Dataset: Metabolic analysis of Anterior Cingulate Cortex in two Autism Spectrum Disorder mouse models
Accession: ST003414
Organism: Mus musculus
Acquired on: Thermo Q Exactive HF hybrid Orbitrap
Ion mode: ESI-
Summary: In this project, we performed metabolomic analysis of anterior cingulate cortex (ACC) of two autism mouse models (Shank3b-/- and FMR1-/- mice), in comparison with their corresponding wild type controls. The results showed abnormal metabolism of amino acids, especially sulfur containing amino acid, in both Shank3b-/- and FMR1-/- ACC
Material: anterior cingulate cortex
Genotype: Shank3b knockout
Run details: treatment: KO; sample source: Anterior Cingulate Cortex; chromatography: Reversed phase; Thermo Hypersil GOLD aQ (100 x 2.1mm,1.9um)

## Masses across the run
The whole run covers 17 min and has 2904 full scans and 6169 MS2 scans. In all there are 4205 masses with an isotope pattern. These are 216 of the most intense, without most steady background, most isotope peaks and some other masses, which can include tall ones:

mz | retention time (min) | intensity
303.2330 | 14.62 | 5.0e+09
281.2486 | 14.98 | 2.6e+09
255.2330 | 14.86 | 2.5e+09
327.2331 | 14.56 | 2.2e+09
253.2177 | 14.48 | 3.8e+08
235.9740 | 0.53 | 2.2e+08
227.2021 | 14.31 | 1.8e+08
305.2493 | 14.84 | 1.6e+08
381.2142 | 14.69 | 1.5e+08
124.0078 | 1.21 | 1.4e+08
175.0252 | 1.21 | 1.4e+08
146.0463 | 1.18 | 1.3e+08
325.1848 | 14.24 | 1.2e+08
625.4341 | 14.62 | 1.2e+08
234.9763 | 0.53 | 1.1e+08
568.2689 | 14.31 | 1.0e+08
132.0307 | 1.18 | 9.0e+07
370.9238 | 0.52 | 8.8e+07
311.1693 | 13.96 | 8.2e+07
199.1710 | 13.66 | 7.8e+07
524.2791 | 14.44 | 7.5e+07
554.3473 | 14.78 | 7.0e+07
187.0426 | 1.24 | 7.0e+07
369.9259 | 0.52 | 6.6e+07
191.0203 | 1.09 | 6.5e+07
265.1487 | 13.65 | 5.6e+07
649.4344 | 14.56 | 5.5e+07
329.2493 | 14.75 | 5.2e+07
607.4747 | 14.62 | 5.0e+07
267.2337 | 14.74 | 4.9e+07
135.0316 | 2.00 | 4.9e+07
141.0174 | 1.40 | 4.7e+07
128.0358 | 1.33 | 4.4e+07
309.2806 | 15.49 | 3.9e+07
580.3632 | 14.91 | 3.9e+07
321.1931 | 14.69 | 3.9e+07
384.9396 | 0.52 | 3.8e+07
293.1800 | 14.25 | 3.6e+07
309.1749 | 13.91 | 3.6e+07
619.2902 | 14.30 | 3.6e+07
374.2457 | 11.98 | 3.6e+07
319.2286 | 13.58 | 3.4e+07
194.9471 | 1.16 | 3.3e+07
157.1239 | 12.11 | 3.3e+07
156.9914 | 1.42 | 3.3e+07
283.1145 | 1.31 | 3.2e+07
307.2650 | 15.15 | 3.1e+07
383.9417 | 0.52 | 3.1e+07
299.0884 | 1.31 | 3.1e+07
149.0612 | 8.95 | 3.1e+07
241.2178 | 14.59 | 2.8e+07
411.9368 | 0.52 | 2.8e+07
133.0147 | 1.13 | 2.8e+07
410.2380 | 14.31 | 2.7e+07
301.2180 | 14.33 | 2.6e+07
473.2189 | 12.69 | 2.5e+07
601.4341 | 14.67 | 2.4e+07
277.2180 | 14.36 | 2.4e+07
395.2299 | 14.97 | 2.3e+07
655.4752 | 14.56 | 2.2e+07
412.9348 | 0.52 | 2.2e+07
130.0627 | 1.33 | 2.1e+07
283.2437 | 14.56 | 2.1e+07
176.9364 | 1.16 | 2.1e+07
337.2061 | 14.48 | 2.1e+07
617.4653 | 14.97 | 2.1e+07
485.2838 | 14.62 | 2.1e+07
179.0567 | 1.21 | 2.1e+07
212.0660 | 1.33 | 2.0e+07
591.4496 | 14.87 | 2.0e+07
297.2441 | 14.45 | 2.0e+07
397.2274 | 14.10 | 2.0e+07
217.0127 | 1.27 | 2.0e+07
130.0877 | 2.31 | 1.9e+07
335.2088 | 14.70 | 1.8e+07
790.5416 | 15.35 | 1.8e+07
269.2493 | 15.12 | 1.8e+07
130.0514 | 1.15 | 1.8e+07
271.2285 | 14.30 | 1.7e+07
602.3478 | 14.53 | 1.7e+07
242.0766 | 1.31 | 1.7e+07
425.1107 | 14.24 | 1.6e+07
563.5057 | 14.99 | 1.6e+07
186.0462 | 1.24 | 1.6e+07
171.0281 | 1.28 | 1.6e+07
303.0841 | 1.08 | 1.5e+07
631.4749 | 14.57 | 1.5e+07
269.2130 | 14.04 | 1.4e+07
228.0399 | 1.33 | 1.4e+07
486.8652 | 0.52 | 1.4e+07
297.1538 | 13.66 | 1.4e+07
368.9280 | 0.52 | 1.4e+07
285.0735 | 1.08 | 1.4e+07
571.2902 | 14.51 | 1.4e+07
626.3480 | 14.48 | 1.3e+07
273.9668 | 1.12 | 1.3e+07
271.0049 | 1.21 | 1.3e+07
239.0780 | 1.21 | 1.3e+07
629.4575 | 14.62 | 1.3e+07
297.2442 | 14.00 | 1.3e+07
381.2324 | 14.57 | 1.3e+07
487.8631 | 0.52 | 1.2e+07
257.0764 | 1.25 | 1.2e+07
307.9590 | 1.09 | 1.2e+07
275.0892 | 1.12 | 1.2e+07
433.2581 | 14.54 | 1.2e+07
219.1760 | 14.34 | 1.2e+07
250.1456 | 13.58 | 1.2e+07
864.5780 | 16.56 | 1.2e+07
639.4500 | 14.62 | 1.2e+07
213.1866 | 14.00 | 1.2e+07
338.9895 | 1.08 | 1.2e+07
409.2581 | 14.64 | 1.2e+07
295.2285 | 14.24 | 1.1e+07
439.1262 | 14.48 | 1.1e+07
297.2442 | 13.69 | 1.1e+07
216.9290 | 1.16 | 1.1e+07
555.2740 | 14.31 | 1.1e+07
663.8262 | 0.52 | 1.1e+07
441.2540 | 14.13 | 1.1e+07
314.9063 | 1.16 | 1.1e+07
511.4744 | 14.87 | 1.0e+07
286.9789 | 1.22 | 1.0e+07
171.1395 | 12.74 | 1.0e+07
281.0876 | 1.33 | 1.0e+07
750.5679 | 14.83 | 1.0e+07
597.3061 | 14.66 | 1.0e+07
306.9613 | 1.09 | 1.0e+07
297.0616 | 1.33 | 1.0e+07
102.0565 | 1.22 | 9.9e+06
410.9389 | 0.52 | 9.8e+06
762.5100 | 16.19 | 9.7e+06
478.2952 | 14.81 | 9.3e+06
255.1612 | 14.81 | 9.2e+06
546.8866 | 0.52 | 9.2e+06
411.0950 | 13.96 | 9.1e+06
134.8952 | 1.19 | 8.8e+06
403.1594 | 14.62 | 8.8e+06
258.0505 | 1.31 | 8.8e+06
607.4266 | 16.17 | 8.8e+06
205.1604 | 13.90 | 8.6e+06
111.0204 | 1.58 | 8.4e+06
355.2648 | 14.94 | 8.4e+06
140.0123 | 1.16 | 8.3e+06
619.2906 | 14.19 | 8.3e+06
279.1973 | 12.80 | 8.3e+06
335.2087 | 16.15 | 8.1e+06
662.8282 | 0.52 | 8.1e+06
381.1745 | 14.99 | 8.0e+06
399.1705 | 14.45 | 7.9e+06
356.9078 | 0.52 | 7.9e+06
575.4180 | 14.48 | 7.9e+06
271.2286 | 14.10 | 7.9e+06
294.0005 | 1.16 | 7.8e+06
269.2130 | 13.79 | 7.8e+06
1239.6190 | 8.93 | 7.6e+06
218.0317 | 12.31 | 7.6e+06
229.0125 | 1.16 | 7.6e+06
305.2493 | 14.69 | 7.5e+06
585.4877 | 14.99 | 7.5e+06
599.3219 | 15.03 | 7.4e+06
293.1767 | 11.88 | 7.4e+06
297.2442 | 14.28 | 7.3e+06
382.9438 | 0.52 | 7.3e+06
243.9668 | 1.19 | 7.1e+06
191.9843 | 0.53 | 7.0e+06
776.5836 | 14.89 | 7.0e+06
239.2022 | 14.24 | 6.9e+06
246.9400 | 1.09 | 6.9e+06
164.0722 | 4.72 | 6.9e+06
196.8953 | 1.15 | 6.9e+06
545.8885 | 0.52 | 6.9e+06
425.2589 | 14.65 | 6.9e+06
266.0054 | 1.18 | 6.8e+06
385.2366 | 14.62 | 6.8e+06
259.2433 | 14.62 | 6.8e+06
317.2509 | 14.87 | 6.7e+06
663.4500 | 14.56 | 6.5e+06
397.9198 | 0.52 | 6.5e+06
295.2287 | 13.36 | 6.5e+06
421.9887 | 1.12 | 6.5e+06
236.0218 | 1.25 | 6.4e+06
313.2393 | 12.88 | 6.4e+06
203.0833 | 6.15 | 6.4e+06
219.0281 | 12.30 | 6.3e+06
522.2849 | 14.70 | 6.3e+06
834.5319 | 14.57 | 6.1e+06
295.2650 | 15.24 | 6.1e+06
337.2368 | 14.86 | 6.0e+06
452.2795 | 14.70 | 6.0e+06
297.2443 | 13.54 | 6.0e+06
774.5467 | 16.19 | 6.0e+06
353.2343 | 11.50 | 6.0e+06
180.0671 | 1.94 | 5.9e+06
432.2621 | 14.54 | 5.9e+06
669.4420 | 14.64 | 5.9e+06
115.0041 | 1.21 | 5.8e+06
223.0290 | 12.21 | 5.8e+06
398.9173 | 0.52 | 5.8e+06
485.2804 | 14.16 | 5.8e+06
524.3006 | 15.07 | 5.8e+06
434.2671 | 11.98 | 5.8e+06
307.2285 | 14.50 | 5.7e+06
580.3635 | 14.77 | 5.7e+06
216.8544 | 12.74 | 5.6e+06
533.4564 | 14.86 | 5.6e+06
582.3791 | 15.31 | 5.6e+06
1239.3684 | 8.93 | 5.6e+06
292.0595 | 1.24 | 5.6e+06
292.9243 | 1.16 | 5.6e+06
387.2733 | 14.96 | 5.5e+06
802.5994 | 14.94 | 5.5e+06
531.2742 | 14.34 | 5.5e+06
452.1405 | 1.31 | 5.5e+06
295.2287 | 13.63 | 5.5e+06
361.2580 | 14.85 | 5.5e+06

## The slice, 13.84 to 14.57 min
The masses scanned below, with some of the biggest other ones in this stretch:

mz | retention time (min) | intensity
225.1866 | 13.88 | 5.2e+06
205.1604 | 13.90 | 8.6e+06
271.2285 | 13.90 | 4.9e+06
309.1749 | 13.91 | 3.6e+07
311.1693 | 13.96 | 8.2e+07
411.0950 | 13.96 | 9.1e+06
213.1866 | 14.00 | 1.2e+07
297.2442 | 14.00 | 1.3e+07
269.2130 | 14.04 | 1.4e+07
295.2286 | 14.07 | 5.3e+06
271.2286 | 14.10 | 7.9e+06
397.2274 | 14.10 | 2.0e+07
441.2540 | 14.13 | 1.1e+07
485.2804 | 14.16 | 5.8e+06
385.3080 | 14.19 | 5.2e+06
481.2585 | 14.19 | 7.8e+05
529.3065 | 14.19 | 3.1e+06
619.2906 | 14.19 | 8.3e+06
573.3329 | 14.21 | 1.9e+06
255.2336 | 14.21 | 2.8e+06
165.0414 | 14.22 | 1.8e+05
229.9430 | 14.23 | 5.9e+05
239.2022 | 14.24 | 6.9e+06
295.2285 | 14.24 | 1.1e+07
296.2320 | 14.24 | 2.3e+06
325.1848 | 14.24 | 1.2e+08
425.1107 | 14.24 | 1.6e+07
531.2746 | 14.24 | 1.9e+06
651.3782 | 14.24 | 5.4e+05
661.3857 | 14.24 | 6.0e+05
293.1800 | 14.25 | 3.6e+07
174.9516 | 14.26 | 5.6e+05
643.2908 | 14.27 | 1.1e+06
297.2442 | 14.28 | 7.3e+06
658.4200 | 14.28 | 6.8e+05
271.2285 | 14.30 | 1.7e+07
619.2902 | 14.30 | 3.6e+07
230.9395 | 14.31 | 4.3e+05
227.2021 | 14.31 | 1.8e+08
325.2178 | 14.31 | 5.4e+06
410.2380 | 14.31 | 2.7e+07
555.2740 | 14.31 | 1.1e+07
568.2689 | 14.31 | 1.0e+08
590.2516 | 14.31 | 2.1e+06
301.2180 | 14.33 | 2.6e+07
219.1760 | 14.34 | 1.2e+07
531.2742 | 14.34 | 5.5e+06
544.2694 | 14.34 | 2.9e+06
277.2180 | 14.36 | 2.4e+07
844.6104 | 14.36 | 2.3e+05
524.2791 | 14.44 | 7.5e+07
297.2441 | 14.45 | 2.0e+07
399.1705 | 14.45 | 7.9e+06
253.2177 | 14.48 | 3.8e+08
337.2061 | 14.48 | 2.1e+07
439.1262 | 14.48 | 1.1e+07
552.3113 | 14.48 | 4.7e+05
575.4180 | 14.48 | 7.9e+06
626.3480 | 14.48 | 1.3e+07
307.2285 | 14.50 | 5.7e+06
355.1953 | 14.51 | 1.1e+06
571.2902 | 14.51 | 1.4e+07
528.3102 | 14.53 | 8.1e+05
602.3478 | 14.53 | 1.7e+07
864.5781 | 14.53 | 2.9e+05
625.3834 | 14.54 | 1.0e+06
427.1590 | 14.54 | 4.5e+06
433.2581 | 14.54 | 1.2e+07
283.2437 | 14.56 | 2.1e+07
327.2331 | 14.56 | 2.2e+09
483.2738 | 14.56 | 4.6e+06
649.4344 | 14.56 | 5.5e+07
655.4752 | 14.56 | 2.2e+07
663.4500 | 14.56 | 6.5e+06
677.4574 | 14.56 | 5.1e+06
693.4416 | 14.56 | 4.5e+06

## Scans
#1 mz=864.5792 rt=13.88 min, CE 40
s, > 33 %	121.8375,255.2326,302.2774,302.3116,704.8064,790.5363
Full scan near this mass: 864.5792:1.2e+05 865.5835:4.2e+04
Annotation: Ion formula probably C48H83NO10P-.

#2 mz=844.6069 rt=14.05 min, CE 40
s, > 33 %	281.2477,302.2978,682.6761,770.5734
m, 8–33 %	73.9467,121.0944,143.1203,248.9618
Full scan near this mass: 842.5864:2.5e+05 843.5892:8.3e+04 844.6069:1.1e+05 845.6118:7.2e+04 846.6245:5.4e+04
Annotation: Fragments are those of a phosphatidylcholine. Mass fits PC 18:1_18:1, C44H84NO8P, as [M+CH3COO]-.
Peak assignments:
  770.5734 = C43H81NO8P- loss of C3H6O2
  302.2978 = C22H38-•

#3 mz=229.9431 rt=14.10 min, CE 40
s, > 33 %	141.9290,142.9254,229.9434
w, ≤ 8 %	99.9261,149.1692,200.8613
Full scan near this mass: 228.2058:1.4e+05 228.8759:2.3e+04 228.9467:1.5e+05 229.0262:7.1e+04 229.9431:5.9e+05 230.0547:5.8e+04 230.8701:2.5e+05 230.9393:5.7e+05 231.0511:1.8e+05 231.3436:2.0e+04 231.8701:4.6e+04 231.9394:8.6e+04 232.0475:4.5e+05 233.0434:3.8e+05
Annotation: Reads as inorganic or metal-containing ion.

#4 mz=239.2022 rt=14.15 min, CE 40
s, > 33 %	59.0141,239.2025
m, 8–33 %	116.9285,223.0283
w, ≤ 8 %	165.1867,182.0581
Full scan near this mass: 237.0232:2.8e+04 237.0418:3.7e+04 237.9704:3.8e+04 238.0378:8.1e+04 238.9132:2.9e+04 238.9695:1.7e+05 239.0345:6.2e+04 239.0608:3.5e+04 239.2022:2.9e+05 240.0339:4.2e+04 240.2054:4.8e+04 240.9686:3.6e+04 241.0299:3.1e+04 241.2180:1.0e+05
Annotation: The ion is C15H27O2-.
Peak assignments:
  239.2025 = precursor
  59.0141 = C2H3O2- loss of C13H24

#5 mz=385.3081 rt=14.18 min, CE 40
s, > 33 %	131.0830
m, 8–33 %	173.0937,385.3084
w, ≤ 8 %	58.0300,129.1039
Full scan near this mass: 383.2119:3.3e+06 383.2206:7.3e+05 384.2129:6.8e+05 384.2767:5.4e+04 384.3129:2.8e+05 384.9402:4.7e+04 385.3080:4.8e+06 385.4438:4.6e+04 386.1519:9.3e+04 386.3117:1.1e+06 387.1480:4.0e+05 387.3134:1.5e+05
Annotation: Likely 3-hydroxyhexadecanoyl ornithine, CCCCCCCCCCCCCC(O)CC(=O)NC(CCCN)C(=O)O or a close isomer (C21H42N2O4, [M-H]-). Likely class: Carboxylic acids and derivatives.
Structure candidates for C21H42N2O4 [M-H]-, most likely first:
  3-hydroxyhexadecanoyl ornithine, CCCCCCCCCCCCCC(O)CC(=O)NC(CCCN)C(=O)O, p=50%
  none of these, p=50%
Peak assignments:
  385.3084 = precursor
  173.0937 = C7H13N2O3-
  131.0830 = C5H11N2O2-
  129.1039 = C6H13N2O-

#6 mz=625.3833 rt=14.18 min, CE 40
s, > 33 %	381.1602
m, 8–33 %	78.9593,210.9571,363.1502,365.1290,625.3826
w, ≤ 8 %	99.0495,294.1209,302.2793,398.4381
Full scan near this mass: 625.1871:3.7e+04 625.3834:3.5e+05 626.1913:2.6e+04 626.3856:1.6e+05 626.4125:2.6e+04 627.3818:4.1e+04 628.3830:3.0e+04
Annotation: Ranked ion formulas (unconfirmed): C34H59O6P2- 0.23. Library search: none.

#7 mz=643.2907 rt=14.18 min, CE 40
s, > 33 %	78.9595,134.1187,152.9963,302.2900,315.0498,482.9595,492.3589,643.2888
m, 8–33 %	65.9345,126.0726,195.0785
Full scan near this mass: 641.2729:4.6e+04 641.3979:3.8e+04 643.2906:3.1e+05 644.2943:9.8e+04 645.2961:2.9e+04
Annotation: The ion is C31H48O12P-. A better scan would help confirm this.

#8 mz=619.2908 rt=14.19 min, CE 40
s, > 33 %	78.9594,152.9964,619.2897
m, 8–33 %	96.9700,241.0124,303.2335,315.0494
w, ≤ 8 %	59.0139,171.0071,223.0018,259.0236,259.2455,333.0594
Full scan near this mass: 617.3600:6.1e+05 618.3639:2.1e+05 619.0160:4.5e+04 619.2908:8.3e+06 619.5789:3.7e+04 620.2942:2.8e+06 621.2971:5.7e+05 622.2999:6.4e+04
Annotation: Lipid: LPI 20:4 (C29H49O12P, [M-H]-).
Peak assignments:
  619.2897 = precursor
  315.0494 = C9H16O10P-
  303.2335 = C20H31O2-
  241.0124 = C6H10O8P-
  223.0018 = C6H8O7P-
  152.9964 = C3H6O5P-
  96.9700 = H2O4P-
  78.9594 = O3P-
  59.0139 = C2H3O2-

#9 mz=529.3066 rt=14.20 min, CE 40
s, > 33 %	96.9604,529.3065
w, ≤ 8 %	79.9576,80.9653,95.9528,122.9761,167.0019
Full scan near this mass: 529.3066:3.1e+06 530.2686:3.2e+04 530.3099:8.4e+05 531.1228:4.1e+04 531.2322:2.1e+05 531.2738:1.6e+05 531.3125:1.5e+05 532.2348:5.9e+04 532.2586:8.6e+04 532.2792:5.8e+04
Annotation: Likely formula C24H50O10S ([M-H]-, ion C24H49O10S-). Likely class: Organic sulfuric acids and derivatives.
Structure candidates for C24H50O10S [M-H]-, most likely first:
  CCCCCCCCCCCCOCCOCCOCCOCCOCCOCCOS(=O)(=O)O, p=48%
  none of these, p=52%
Peak assignments:
  529.3065 = precursor
  122.9761 = C2H3O4S-
  96.9604 = HO4S-

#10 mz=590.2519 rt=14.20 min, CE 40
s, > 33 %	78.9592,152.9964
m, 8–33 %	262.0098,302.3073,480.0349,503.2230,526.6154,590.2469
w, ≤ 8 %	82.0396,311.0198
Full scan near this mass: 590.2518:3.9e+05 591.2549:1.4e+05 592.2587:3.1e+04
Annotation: Tentatively the lipid LPS 22:6 (C28H44NO9P, [M+Na-2H]-). This ion alone may not settle the call.
Peak assignments:
  590.2469 = precursor
  503.2230 = C27H36O7P-
  262.0098 = C6H10NNaO7P-
  78.9592 = O3P-

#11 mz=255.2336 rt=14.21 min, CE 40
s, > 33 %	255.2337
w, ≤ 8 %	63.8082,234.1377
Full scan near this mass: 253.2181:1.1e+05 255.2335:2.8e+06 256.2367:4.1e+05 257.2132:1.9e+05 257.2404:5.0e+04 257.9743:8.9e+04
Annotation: Ion formula probably C16H31O2-. A better scan would help confirm this.

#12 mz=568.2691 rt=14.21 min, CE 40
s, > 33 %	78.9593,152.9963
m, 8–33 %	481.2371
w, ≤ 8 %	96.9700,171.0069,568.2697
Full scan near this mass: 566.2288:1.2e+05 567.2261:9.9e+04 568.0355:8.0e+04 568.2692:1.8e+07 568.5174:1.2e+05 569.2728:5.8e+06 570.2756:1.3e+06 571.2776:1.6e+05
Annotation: Appears at about the same time as scan 10, and together they fit one molecule, C28H44NO9P, as [M+Na-2H]- there and [M-H]- here. Likely the lipid LPS 22:6 (C28H44NO9P, [M-H]-).
Peak assignments:
  568.2697 = precursor
  481.2371 = C25H38O7P- loss of C3H5NO2
  171.0069 = C3H8O6P-
  152.9963 = C3H6O5P-
  96.9700 = H2O4P-
  78.9593 = O3P-

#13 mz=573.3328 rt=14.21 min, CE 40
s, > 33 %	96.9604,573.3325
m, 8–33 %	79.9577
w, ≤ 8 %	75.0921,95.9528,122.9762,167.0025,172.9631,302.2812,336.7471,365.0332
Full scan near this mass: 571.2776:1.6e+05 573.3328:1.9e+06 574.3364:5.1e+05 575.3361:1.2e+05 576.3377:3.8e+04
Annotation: Likely formula C26H54O11S ([M-H]-, ion C26H53O11S-). Likely class: Organic sulfuric acids and derivatives.
Structure candidates for C26H54O11S [M-H]-, most likely first:
  CCCCCCCCCCCCOCCOCCOCCOCCOCCOCCOCCOS(=O)(=O)O, p=46%
  none of these, p=54%
Peak assignments:
  573.3325 = precursor
  122.9762 = C2H3O4S-
  96.9604 = HO4S-

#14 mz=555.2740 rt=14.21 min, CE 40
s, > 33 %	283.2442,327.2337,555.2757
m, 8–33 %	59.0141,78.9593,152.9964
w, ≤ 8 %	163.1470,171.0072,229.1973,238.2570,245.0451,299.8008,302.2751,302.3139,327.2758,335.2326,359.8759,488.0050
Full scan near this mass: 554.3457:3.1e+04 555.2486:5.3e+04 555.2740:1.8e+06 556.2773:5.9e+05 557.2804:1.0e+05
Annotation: lysophosphatidylglycerol; LPG 22:6; C28H45O9P; [M-H]-. Double-bond position and branching are not determined.
Peak assignments:
  555.2757 = precursor
  327.2337 = C22H31O2-
  283.2442 = C21H31-
  229.1973 = C17H25-
  152.9964 = C3H6O5P-
  78.9593 = O3P-
  59.0141 = C2H3O2-

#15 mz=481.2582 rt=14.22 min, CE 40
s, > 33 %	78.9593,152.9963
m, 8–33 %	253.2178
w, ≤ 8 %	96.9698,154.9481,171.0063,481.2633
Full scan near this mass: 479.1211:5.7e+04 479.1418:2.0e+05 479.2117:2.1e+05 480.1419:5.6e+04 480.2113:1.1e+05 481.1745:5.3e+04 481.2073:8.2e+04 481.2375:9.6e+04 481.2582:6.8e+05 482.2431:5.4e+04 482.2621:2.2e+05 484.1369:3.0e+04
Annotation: Likely the lipid LPG 16:1 (C22H43O9P, [M-H]-).
Peak assignments:
  481.2633 = precursor
  253.2178 = C16H29O2-
  171.0063 = C3H8O6P-
  152.9963 = C3H6O5P-
  96.9698 = H2O4P-
  78.9593 = O3P-

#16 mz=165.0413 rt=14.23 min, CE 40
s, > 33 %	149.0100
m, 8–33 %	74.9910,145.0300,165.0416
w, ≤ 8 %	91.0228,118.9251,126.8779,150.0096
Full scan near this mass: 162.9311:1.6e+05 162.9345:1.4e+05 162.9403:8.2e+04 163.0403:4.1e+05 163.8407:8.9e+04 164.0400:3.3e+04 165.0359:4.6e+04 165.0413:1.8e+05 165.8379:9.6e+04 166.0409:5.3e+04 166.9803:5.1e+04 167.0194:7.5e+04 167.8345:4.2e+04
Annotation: Ranked ion formulas (unconfirmed): C6H13OS2- 0.14. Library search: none.

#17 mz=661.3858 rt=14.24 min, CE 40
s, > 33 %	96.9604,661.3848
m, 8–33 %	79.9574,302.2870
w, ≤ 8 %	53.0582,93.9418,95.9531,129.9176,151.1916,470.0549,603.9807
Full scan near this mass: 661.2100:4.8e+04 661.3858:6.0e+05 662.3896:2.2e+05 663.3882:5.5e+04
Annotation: Likely formula C30H62O13S ([M-H]-, ion C30H61O13S-). A better scan would help confirm this.
Structure candidates for C30H62O13S [M-H]-, most likely first:
  CCCCCCCCCCCCOCCOCCOCCOCCOCCOCCOCCOCCOCCOS(=O)(=O)O, p=34%
  none of these, p=66%
Peak assignments:
  661.3848 = precursor
  96.9604 = HO4S-

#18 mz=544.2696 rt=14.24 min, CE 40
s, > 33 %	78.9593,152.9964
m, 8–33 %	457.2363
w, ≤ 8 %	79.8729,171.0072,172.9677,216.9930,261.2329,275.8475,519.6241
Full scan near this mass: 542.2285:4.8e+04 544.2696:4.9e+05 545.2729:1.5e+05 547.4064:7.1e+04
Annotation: The ion is C26H43NO9P-. Likely class: Glycerophospholipids.
Peak assignments:
  457.2363 = C23H38O7P- loss of C3H5NO2
  171.0072 = C3H8O6P-
  152.9964 = C3H6O5P-
  78.9593 = O3P-

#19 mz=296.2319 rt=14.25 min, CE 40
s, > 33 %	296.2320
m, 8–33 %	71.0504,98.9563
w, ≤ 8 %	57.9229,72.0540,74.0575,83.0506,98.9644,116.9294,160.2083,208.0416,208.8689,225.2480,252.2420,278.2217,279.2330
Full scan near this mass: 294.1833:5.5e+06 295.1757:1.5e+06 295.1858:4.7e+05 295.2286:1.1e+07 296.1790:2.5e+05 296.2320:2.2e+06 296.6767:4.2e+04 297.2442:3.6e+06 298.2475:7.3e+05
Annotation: The ion is C18H31O3-. The selected precursor is its M+1 isotope peak.

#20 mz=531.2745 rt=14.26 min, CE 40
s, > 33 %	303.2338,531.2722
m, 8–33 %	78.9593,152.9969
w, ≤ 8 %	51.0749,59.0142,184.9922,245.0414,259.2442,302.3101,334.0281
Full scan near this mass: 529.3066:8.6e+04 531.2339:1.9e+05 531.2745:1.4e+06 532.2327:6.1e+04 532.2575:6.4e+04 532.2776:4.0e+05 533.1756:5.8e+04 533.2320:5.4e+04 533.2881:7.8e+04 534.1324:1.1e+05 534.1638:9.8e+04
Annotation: Tentatively the lipid LPG 20:4 (C26H45O9P, [M-H]-).
Peak assignments:
  531.2722 = precursor
  303.2338 = C20H31O2-
  259.2442 = C19H31-
  152.9969 = C3H6O5P-
  78.9593 = O3P-
  59.0142 = C2H3O2-

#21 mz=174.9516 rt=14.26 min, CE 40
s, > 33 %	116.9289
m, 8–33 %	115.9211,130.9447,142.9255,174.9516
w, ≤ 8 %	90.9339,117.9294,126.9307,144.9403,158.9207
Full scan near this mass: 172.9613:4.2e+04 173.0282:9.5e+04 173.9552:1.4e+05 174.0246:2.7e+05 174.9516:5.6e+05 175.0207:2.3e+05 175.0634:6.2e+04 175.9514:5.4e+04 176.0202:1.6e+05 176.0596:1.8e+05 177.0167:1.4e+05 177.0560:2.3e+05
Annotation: Reads as inorganic or metal-containing ion.

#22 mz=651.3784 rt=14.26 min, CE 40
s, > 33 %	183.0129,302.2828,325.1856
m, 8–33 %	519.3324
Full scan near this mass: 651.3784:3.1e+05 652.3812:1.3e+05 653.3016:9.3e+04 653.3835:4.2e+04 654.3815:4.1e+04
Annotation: The ion is C36H59O6S2-. Likely class: Benzene and substituted derivatives. This ion alone may not settle the call.
Peak assignments:
  519.3324 = C34H47O2S-
  325.1856 = C18H29O3S-
  183.0129 = C8H7O3S-

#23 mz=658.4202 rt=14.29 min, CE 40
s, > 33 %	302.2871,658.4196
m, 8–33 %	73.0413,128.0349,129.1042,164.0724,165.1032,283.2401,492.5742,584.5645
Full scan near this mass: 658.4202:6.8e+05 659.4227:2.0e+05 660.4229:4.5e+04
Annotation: No formula scored well. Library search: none.

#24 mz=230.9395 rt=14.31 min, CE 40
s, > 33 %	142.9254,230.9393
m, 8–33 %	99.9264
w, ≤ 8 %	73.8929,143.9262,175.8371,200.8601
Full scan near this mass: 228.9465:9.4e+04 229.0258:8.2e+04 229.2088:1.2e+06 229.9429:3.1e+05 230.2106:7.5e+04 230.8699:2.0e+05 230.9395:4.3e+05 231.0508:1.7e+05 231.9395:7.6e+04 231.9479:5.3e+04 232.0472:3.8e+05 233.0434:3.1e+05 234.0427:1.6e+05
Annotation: Reads as inorganic or metal-containing ion. The spectrum may be mixed.

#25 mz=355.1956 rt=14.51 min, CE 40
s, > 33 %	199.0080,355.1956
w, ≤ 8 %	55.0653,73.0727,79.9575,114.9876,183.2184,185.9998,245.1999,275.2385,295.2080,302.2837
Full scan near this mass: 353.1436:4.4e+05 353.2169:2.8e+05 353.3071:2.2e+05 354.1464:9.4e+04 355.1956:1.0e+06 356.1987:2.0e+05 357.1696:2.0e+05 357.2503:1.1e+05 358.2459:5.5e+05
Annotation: Likely formula C19H32O4S ([M-H]-, ion C19H31O4S-).
Peak assignments:
  355.1956 = precursor
  275.2385 = C19H31O- loss of SO3
  199.0080 = C8H7O4S- loss of C11H24

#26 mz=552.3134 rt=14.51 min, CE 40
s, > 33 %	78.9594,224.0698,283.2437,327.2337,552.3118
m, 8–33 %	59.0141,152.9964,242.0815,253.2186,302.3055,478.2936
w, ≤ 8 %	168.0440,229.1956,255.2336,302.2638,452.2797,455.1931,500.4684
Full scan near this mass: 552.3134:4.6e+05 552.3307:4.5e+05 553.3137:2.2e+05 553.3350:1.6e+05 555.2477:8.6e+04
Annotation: The ion is C29H47NO7P-. Likely class: Glycerophospholipids.
Peak assignments:
  552.3118 = precursor
  327.2337 = C22H31O2-
  283.2437 = C21H31-
  255.2336 = C16H31O2-
  253.2186 = C16H29O2-
  242.0815 = C7H17NO6P-
  224.0698 = C7H15NO5P-
  168.0440 = C4H11NO4P-
  152.9964 = C3H6O5P-
  78.9594 = O3P-
  59.0141 = C2H3O2-

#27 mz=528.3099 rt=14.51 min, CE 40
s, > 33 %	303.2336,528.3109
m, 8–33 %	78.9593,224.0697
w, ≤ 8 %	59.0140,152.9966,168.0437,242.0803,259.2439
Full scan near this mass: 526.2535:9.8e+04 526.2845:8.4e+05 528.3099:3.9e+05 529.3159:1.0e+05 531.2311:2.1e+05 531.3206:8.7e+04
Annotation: Likely formula C27H48NO7P ([M-H]-, ion C27H47NO7P-). Likely class: Glycerophospholipids.
Peak assignments:
  528.3109 = precursor
  303.2336 = C20H31O2-
  259.2439 = C19H31-
  242.0803 = C7H17NO6P-
  224.0697 = C7H15NO5P-
  168.0437 = C4H11NO4P-
  78.9593 = O3P-
  59.0140 = C2H3O2-

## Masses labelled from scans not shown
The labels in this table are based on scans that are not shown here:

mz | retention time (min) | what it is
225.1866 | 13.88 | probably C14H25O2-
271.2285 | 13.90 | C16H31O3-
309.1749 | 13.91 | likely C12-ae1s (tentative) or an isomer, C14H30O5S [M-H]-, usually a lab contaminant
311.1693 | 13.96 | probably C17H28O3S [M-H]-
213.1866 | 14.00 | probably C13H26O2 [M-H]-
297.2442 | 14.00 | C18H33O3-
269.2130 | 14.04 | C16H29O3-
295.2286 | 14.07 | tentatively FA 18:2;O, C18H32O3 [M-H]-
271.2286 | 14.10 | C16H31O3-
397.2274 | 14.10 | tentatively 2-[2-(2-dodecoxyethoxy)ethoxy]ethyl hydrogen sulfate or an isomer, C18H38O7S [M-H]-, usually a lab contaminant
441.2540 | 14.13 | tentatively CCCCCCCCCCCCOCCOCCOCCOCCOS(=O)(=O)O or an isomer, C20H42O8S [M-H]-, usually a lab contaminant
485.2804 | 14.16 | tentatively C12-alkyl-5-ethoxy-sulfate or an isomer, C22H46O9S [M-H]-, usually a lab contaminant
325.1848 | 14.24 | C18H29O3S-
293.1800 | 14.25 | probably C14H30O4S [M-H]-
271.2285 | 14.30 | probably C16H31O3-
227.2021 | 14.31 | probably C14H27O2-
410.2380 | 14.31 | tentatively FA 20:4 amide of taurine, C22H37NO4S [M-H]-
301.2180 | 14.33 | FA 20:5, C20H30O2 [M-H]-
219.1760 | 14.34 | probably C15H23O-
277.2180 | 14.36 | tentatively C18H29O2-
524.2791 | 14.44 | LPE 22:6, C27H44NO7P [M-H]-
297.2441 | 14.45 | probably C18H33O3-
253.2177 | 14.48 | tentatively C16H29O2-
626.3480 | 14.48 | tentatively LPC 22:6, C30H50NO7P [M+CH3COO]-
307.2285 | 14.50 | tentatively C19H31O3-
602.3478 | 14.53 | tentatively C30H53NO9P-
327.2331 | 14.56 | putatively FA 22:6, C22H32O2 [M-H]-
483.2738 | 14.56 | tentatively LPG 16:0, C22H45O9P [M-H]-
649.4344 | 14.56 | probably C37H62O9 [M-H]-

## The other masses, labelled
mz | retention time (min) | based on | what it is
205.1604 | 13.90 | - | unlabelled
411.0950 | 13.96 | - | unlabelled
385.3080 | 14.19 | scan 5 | likely 3-hydroxyhexadecanoyl ornithine or an isomer, C21H42N2O4 [M-H]-
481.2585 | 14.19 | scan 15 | likely LPG 16:1, C22H43O9P [M-H]-
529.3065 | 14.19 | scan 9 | probably C24H50O10S [M-H]-
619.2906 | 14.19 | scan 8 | LPI 20:4, C29H49O12P [M-H]-
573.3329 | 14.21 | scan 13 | probably C26H54O11S [M-H]-
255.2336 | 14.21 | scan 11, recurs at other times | tentatively C16H31O2- (perhaps background, or a peak's tail)
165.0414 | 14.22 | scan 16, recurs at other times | unlabelled (perhaps background, or a peak's tail)
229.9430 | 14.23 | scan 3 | probably an inorganic or metal-containing ion
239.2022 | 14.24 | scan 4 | C15H27O2-
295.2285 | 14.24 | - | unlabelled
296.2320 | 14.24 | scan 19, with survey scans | probably an isotope peak of 295.2285
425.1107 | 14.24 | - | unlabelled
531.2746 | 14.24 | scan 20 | tentatively LPG 20:4, C26H45O9P [M-H]-
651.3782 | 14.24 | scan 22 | probably C36H59O6S2-
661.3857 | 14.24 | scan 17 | probably C30H62O13S [M-H]-
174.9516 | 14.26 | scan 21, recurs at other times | probably an inorganic or metal-containing ion (perhaps background, or a peak's tail)
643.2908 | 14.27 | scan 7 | probably C31H48O12P-
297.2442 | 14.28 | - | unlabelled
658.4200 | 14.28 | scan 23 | unlabelled
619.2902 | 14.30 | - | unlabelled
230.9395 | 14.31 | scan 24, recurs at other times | probably an inorganic or metal-containing ion (perhaps background, or a peak's tail)
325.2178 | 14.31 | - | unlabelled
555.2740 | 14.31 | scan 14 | LPG 22:6, C28H45O9P [M-H]-
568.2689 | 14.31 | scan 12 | likely LPS 22:6, C28H44NO9P [M-H]-
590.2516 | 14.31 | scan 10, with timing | probably [M+Na-2H]- of the molecule that gives 568.2689 (likely LPS 22:6)
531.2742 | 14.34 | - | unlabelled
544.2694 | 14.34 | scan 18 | C26H43NO9P-
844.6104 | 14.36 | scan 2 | PC 18:1_18:1, C44H84NO8P [M+CH3COO]-
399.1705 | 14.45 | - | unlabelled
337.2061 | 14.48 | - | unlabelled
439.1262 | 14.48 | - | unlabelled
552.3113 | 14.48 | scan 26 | C29H47NO7P-
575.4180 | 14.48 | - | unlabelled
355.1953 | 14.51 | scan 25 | probably C19H32O4S [M-H]-
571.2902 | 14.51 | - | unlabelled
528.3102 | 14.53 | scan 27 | probably C27H48NO7P [M-H]-
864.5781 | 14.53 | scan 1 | tentatively C48H83NO10P-
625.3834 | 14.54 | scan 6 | unlabelled
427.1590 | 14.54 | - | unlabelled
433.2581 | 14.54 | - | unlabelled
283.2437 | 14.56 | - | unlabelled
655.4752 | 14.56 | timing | probably [2M-H]- of the molecule that gives 327.2331 (putatively FA 22:6)
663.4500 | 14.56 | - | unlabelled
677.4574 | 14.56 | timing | probably [2M+Na-2H]- of the molecule that gives 327.2331 (putatively FA 22:6)
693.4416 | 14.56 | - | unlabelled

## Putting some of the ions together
- At 14.31 min, 2 masses probably come from one molecule, likely LPS 22:6 (C28H44NO9P): 568.2689 [M-H]- and 590.2516 [M+Na-2H]-.
- At 14.56 min, 3 masses probably come from one molecule, putatively FA 22:6 (C22H32O2): 327.2331 [M-H]-, 655.4752 [2M-H]- and 677.4574 [2M+Na-2H]-.